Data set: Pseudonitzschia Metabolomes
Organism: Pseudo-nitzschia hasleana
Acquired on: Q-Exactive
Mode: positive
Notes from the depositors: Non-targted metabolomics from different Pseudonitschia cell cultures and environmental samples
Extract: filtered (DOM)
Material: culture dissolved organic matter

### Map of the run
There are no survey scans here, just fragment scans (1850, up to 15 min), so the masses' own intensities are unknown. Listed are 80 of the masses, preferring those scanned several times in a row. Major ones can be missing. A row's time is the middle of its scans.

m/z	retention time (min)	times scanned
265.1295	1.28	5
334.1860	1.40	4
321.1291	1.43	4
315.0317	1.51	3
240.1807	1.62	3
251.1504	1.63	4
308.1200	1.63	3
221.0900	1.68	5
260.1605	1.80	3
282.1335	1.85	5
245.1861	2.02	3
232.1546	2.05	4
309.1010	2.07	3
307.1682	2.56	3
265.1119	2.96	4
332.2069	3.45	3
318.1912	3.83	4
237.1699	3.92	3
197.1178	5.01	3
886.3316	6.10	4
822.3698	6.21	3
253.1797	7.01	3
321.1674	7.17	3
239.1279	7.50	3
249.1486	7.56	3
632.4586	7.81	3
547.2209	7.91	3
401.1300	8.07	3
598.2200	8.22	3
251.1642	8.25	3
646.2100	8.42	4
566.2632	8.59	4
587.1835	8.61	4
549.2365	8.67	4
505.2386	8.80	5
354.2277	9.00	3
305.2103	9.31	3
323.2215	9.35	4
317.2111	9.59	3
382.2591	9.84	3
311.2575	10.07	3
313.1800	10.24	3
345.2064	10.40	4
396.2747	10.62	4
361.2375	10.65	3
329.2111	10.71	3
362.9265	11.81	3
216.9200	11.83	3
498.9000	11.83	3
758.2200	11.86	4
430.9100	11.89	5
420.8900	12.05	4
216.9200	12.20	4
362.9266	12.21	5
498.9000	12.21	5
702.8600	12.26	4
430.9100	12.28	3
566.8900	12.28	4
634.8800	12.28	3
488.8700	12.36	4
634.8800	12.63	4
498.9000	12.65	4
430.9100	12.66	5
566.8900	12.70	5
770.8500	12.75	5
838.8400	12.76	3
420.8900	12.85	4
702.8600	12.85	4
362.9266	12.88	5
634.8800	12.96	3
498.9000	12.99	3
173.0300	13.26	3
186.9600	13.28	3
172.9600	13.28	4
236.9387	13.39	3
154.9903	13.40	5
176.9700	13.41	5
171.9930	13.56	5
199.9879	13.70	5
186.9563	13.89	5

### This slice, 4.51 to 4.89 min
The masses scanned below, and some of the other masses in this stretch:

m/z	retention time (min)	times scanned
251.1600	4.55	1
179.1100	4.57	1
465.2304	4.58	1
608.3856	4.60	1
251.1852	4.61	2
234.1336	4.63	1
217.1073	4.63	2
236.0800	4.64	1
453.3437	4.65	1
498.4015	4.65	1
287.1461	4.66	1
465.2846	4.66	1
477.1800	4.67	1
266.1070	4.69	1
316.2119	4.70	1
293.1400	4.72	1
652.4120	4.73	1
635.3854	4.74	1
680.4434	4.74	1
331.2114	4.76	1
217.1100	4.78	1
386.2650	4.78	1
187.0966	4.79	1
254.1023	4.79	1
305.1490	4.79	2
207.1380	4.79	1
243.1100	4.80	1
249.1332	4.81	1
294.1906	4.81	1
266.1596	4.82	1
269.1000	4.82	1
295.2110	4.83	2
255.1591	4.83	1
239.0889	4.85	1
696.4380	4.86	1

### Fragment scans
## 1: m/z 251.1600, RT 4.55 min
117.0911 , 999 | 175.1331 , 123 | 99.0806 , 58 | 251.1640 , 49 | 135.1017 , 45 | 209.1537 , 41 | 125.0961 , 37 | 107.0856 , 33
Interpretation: Tentative composition C10H23N2O5+. Another ion of the same compound would help confirm this.
Peak formulas, by exact mass: 175.1331 = C9H19O3+; 135.1017 = C6H15O3+; 117.0911 = C6H13O2+; 99.0806 = C6H11O+

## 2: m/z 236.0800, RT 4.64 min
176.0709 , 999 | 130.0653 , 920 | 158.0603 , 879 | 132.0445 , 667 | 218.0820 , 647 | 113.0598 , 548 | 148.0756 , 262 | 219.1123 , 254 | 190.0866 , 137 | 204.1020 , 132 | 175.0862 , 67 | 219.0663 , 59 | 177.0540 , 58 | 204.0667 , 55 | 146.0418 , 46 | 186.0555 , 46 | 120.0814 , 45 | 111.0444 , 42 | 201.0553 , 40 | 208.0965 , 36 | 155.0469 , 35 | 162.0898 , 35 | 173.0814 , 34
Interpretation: By mass alone: 130.0653 C9H8N+, 113.0598 C6H9O2+. No formula scored well. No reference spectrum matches.

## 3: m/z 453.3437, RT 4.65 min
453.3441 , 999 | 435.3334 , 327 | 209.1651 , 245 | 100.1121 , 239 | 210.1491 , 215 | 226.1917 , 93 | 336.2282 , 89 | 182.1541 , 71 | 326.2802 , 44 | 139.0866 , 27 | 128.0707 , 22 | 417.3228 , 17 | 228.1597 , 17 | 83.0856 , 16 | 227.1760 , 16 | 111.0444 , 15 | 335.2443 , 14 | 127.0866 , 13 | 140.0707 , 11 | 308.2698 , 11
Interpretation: The ion is C24H45N4O4+. Likely class: Lactams.
Peak formulas, by exact mass: 453.3441 = C24H45N4O4+ (precursor); 435.3334 = C24H43N4O3+; 417.3228 = C24H41N4O2+; 336.2282 = C18H30N3O3+; 335.2443 = C18H31N4O2+; 326.2802 = C18H36N3O2+; 228.1597 = C12H22NO3+; 227.1760 = C12H23N2O2+; 226.1917 = C12H24N3O+; 210.1491 = C12H20NO2+; 209.1651 = C12H21N2O+; 182.1541 = C11H20NO+; 139.0866 = C7H11N2O+; 128.0707 = C6H10NO2+; 111.0444 = C6H7O2+; 100.1121 = C6H14N+; 83.0856 = C6H11+

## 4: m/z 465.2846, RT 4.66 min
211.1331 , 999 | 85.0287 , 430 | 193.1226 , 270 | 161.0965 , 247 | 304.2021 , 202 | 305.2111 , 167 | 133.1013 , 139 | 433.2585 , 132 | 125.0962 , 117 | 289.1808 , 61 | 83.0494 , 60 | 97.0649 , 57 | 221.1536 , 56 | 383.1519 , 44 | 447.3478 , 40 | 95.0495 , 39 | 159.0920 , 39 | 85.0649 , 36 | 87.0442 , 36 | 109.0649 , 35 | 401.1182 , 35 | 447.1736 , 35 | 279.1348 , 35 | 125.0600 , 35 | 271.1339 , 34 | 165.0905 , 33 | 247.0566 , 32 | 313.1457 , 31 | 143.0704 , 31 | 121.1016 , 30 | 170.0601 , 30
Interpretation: Mass differences fit CH4O to 433.2585. Candidate ion formulas, none certain: C26H41O7+ 0.74. If C26H41O7+: assigned ions: 433.2585 C25H37O6+, 305.2111 C19H29O3+, 289.1808 C18H25O3+, 221.1536 C14H21O2+, 211.1331 C12H19O3+, 193.1226 C12H17O2+, 161.0965 C11H13O+, 133.1013 C10H13+, 125.0962 C8H13O+, 97.0649 C6H9O+, 85.0287 C4H5O2+, 83.0494 C5H7O+. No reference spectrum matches.

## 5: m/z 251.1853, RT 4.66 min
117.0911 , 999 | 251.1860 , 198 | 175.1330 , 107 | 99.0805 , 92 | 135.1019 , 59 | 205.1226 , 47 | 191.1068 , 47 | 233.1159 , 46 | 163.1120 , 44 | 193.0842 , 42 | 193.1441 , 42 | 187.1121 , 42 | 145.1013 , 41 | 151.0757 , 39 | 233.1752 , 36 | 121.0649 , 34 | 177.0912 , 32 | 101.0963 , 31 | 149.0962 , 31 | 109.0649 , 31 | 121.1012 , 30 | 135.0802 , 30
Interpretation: C12H27O5+; most likely C12H26O5 as [M+H]+. No structure assigned.
Peak formulas, by exact mass: 251.1860 = C12H27O5+ (precursor); 193.1441 = C9H21O4+; 175.1330 = C9H19O3+; 163.1120 = C11H15O+; 135.1019 = C6H15O3+; 117.0911 = C6H13O2+; 99.0805 = C6H11O+

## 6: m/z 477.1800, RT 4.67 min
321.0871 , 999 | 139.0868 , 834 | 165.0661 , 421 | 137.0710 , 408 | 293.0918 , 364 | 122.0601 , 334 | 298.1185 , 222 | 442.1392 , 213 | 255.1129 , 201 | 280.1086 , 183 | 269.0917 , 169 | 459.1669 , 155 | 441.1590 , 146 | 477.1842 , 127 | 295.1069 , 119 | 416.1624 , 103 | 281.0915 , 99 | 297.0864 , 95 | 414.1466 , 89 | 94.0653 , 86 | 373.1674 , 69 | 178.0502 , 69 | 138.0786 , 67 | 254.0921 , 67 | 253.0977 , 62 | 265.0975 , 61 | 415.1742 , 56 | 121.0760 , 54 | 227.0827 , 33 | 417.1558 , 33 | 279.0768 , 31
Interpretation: Mass differences fit 2 H2O to 441.1590. By mass alone: 139.0868 C7H11N2O+, 137.0710 C7H9N2O+, 122.0601 C7H8NO+, 121.0760 C7H9N2+, 94.0653 C6H8N+. Candidate ion formulas, none certain: C25H26ClN6O2+ 0.17; C18H35N2NaO7PS+ 0.12. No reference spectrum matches.

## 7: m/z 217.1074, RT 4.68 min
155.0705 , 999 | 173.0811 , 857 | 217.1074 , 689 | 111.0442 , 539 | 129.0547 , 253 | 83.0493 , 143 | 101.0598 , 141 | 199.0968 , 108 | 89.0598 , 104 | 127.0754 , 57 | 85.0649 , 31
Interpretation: The ion is C10H17O5+.
Peak formulas, by exact mass: 217.1074 = C10H17O5+ (precursor); 199.0968 = C10H15O4+; 173.0811 = C8H13O4+; 155.0705 = C8H11O3+; 129.0547 = C6H9O3+; 127.0754 = C7H11O2+; 111.0442 = C6H7O2+; 101.0598 = C5H9O2+; 89.0598 = C4H9O2+; 83.0493 = C5H7O+

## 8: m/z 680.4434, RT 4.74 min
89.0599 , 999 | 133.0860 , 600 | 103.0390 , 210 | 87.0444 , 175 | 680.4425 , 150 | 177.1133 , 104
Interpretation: C30H66NO15+; most likely C30H62O15 as [M+NH4]+. No structure assigned.
Chance of each structure for C30H62O15 [M+NH4]+: CCOCCOCCOCCOCCOCCOCCOCCOCCOCCOCCOCCOCCOCCOCCO 0.43; OCCOCCOCCOCCOCCOCCOCCCCOCCOCCOCCOCCOCCOCCOCCO 0.17; none of these 0.40
Peak formulas, by exact mass: 680.4425 = C30H66NO15+ (precursor); 133.0860 = C6H13O3+; 103.0390 = C4H7O3+; 89.0599 = C4H9O2+; 87.0444 = C4H7O2+

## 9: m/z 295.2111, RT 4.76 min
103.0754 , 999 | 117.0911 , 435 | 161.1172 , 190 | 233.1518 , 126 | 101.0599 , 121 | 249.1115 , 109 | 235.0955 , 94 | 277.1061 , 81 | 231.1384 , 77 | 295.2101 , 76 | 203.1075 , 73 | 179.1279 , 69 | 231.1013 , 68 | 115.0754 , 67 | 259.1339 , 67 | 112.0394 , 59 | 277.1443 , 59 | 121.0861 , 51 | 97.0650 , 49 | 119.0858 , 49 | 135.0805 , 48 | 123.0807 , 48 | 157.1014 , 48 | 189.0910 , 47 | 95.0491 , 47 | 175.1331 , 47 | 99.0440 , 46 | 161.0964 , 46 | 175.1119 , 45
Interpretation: C14H31O6+; most likely C14H30O6 as [M+H]+. No structure assigned.
Peak formulas, by exact mass: 295.2101 = C14H31O6+ (precursor); 179.1279 = C8H19O4+; 175.1331 = C9H19O3+; 161.1172 = C8H17O3+; 161.0964 = C11H13O+; 157.1014 = C12H13+; 135.0805 = C9H11O+; 123.0807 = C8H11O+; 121.0861 = C5H13O3+; 119.0858 = C9H11+; 117.0911 = C6H13O2+; 115.0754 = C6H11O2+; 103.0754 = C5H11O2+; 101.0599 = C5H9O2+; 99.0440 = C5H7O2+; 97.0650 = C6H9O+; 95.0491 = C6H7O+

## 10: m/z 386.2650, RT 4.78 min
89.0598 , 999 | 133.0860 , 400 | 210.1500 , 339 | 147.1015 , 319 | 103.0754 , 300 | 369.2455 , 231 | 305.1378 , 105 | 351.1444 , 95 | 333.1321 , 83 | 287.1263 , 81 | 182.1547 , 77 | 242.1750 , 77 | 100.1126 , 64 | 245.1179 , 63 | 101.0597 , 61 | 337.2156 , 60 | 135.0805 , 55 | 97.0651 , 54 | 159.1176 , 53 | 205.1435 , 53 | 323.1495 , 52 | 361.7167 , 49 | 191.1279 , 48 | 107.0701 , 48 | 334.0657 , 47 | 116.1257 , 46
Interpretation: The ion is C19H36N3O5+.
Peak formulas, by exact mass: 242.1750 = C13H24NO3+; 210.1500 = C12H20NO2+; 205.1435 = C10H21O4+; 191.1279 = C9H19O4+; 182.1547 = C11H20NO+; 159.1176 = C12H15+; 147.1015 = C7H15O3+; 135.0805 = C9H11O+; 107.0701 = C4H11O3+; 103.0754 = C5H11O2+; 101.0597 = C5H9O2+; 100.1126 = C6H14N+; 97.0651 = C6H9O+

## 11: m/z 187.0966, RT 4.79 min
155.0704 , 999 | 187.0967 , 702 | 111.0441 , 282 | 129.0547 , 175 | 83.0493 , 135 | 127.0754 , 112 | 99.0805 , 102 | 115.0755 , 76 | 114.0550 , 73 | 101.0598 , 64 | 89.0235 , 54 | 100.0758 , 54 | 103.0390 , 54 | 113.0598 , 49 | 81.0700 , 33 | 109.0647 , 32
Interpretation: The ion is C9H15O4+.
Peak formulas, by exact mass: 187.0967 = C9H15O4+ (precursor); 155.0704 = C8H11O3+; 129.0547 = C6H9O3+; 127.0754 = C7H11O2+; 115.0755 = C6H11O2+; 113.0598 = C6H9O2+; 111.0441 = C6H7O2+; 103.0390 = C4H7O3+; 101.0598 = C5H9O2+; 99.0805 = C6H11O+; 89.0235 = C3H5O3+; 83.0493 = C5H7O+

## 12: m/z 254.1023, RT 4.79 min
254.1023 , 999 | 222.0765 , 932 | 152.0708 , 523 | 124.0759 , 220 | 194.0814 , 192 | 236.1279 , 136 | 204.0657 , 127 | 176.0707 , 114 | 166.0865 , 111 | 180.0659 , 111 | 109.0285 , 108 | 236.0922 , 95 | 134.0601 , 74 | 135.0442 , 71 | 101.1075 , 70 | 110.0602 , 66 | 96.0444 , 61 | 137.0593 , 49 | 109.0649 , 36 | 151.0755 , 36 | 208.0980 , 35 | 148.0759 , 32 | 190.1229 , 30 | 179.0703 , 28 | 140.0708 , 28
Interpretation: The ion is C12H16NO5+.
Peak formulas, by exact mass: 254.1023 = C12H16NO5+ (precursor); 236.0922 = C12H14NO4+; 222.0765 = C11H12NO4+; 204.0657 = C11H10NO3+; 194.0814 = C10H12NO3+; 180.0659 = C9H10NO3+; 176.0707 = C10H10NO2+; 166.0865 = C9H12NO2+; 152.0708 = C8H10NO2+; 137.0593 = C8H9O2+; 135.0442 = C8H7O2+; 134.0601 = C8H8NO+; 124.0759 = C7H10NO+; 110.0602 = C6H8NO+; 109.0285 = C6H5O2+; 96.0444 = C5H6NO+

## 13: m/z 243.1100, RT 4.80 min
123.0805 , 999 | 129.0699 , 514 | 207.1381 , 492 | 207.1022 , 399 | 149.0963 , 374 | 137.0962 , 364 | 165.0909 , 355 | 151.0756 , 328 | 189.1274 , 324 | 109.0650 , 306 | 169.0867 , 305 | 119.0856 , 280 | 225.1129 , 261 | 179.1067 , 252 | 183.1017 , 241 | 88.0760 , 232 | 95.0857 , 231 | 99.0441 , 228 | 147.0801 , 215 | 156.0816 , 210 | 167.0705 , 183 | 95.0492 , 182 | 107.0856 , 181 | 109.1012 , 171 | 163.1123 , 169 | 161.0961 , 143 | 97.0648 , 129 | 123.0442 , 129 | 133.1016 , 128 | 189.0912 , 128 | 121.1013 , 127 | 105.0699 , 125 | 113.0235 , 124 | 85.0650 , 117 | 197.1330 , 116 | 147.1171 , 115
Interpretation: By mass alone: 169.0867 C9H13O3+, 163.1123 C11H15O+, 151.0756 C9H11O2+, 149.0963 C10H13O+, 147.1171 C11H15+, 137.0962 C9H13O+, 133.1016 C10H13+, 129.0699 C10H9+, 123.0805 C8H11O+, 123.0442 C7H7O2+, 121.1013 C9H13+, 119.0856 C9H11+, 109.1012 C8H13+, 109.0650 C7H9O+, 107.0856 C8H11+, 105.0699 C8H9+, 99.0441 C5H7O2+, 97.0648 C6H9O+, 95.0857 C7H11+, 95.0492 C6H7O+, 88.0760 C4H10NO+, 85.0650 C5H9O+. No formula scored well. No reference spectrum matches.

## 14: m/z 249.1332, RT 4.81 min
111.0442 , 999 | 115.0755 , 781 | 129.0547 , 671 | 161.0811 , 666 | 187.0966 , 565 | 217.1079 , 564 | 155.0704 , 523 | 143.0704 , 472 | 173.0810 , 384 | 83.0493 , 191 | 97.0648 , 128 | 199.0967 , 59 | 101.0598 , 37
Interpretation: The ion is C11H21O6+.
Peak formulas, by exact mass: 217.1079 = C10H17O5+; 199.0967 = C10H15O4+; 187.0966 = C9H15O4+; 173.0810 = C8H13O4+; 161.0811 = C7H13O4+; 155.0704 = C8H11O3+; 143.0704 = C7H11O3+; 129.0547 = C6H9O3+; 115.0755 = C6H11O2+; 111.0442 = C6H7O2+; 97.0648 = C6H9O+; 83.0493 = C5H7O+

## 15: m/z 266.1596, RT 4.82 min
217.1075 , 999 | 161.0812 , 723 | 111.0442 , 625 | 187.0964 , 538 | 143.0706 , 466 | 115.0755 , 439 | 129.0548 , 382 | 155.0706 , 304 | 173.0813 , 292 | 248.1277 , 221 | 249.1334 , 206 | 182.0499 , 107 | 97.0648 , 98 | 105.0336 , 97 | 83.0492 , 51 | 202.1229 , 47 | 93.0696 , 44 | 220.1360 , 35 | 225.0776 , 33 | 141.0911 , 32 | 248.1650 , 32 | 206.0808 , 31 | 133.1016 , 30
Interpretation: C11H24NO6+; most likely C11H20O6 as [M+NH4]+. No structure assigned.
Chance of each structure for C11H20O6 [M+NH4]+: 6-O-[2-(2-hydroxyethoxy)ethyl] 1-O-methyl hexanedioate, COC(=O)CCCCC(=O)OCCOCCO (in silico) 0.15; O=C(O)CCCCCC(=O)OCCOCCO (in silico) 0.03; none of these 0.82
Peak formulas, by exact mass: 249.1334 = C11H21O6+; 217.1075 = C10H17O5+; 187.0964 = C9H15O4+; 173.0813 = C8H13O4+; 161.0812 = C7H13O4+; 155.0706 = C8H11O3+; 143.0706 = C7H11O3+; 129.0548 = C6H9O3+; 115.0755 = C6H11O2+; 111.0442 = C6H7O2+; 105.0336 = C7H5O+; 97.0648 = C6H9O+; 93.0696 = C7H9+; 83.0492 = C5H7O+

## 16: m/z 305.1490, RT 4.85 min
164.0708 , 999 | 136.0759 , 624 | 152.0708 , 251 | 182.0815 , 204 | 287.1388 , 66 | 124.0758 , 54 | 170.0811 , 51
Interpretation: The ion is C16H21N2O4+.
Peak formulas, by exact mass: 287.1388 = C16H19N2O3+; 182.0815 = C9H12NO3+; 170.0811 = C8H12NO3+; 164.0708 = C9H10NO2+; 152.0708 = C8H10NO2+; 136.0759 = C8H10NO+; 124.0758 = C7H10NO+

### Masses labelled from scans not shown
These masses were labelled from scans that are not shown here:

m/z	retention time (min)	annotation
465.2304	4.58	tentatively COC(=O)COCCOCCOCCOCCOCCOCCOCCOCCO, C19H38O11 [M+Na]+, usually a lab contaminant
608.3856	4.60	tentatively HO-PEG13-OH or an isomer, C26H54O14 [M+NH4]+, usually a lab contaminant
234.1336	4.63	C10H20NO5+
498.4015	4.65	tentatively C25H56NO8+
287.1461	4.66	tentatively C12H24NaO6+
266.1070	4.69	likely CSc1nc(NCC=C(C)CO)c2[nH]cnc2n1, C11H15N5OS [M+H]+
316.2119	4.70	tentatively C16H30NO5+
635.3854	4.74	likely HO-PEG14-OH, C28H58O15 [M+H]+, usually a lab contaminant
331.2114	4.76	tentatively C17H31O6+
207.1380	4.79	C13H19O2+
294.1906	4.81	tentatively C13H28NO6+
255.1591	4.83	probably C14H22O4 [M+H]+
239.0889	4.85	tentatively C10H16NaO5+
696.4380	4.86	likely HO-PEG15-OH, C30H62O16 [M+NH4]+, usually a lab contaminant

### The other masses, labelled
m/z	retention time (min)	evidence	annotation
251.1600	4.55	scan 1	tentatively C10H23N2O5+
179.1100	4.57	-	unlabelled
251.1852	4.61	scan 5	probably C12H26O5 [M+H]+
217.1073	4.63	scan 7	C10H17O5+
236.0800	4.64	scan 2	unlabelled
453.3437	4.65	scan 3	C24H45N4O4+
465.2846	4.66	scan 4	unlabelled
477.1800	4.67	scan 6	unlabelled
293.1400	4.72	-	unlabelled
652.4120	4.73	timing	probably [M+NH4]+ of the molecule that gives 635.3854 (likely HO-PEG14-OH), usually a lab contaminant
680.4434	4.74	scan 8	probably C30H62O15 [M+NH4]+
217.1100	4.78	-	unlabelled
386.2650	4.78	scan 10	C19H36N3O5+
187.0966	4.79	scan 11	C9H15O4+
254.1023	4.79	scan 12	C12H16NO5+
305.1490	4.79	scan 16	C16H21N2O4+
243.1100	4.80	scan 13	unlabelled
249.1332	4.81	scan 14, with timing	probably [M+H]+ of the molecule that gives 266.1596 (C11H20O6)
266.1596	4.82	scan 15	probably C11H20O6 [M+NH4]+
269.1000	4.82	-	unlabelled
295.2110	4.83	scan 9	probably C14H30O6 [M+H]+

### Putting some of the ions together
- At 4.74 min, 2 masses probably come from one molecule, likely HO-PEG14-OH (C28H58O15), usually a lab contaminant: 635.3854 [M+H]+ and 652.4120 [M+NH4]+.
- At 4.82 min, 2 masses probably come from one molecule, C11H20O6: 266.1596 [M+NH4]+ and 249.1332 [M+H]+.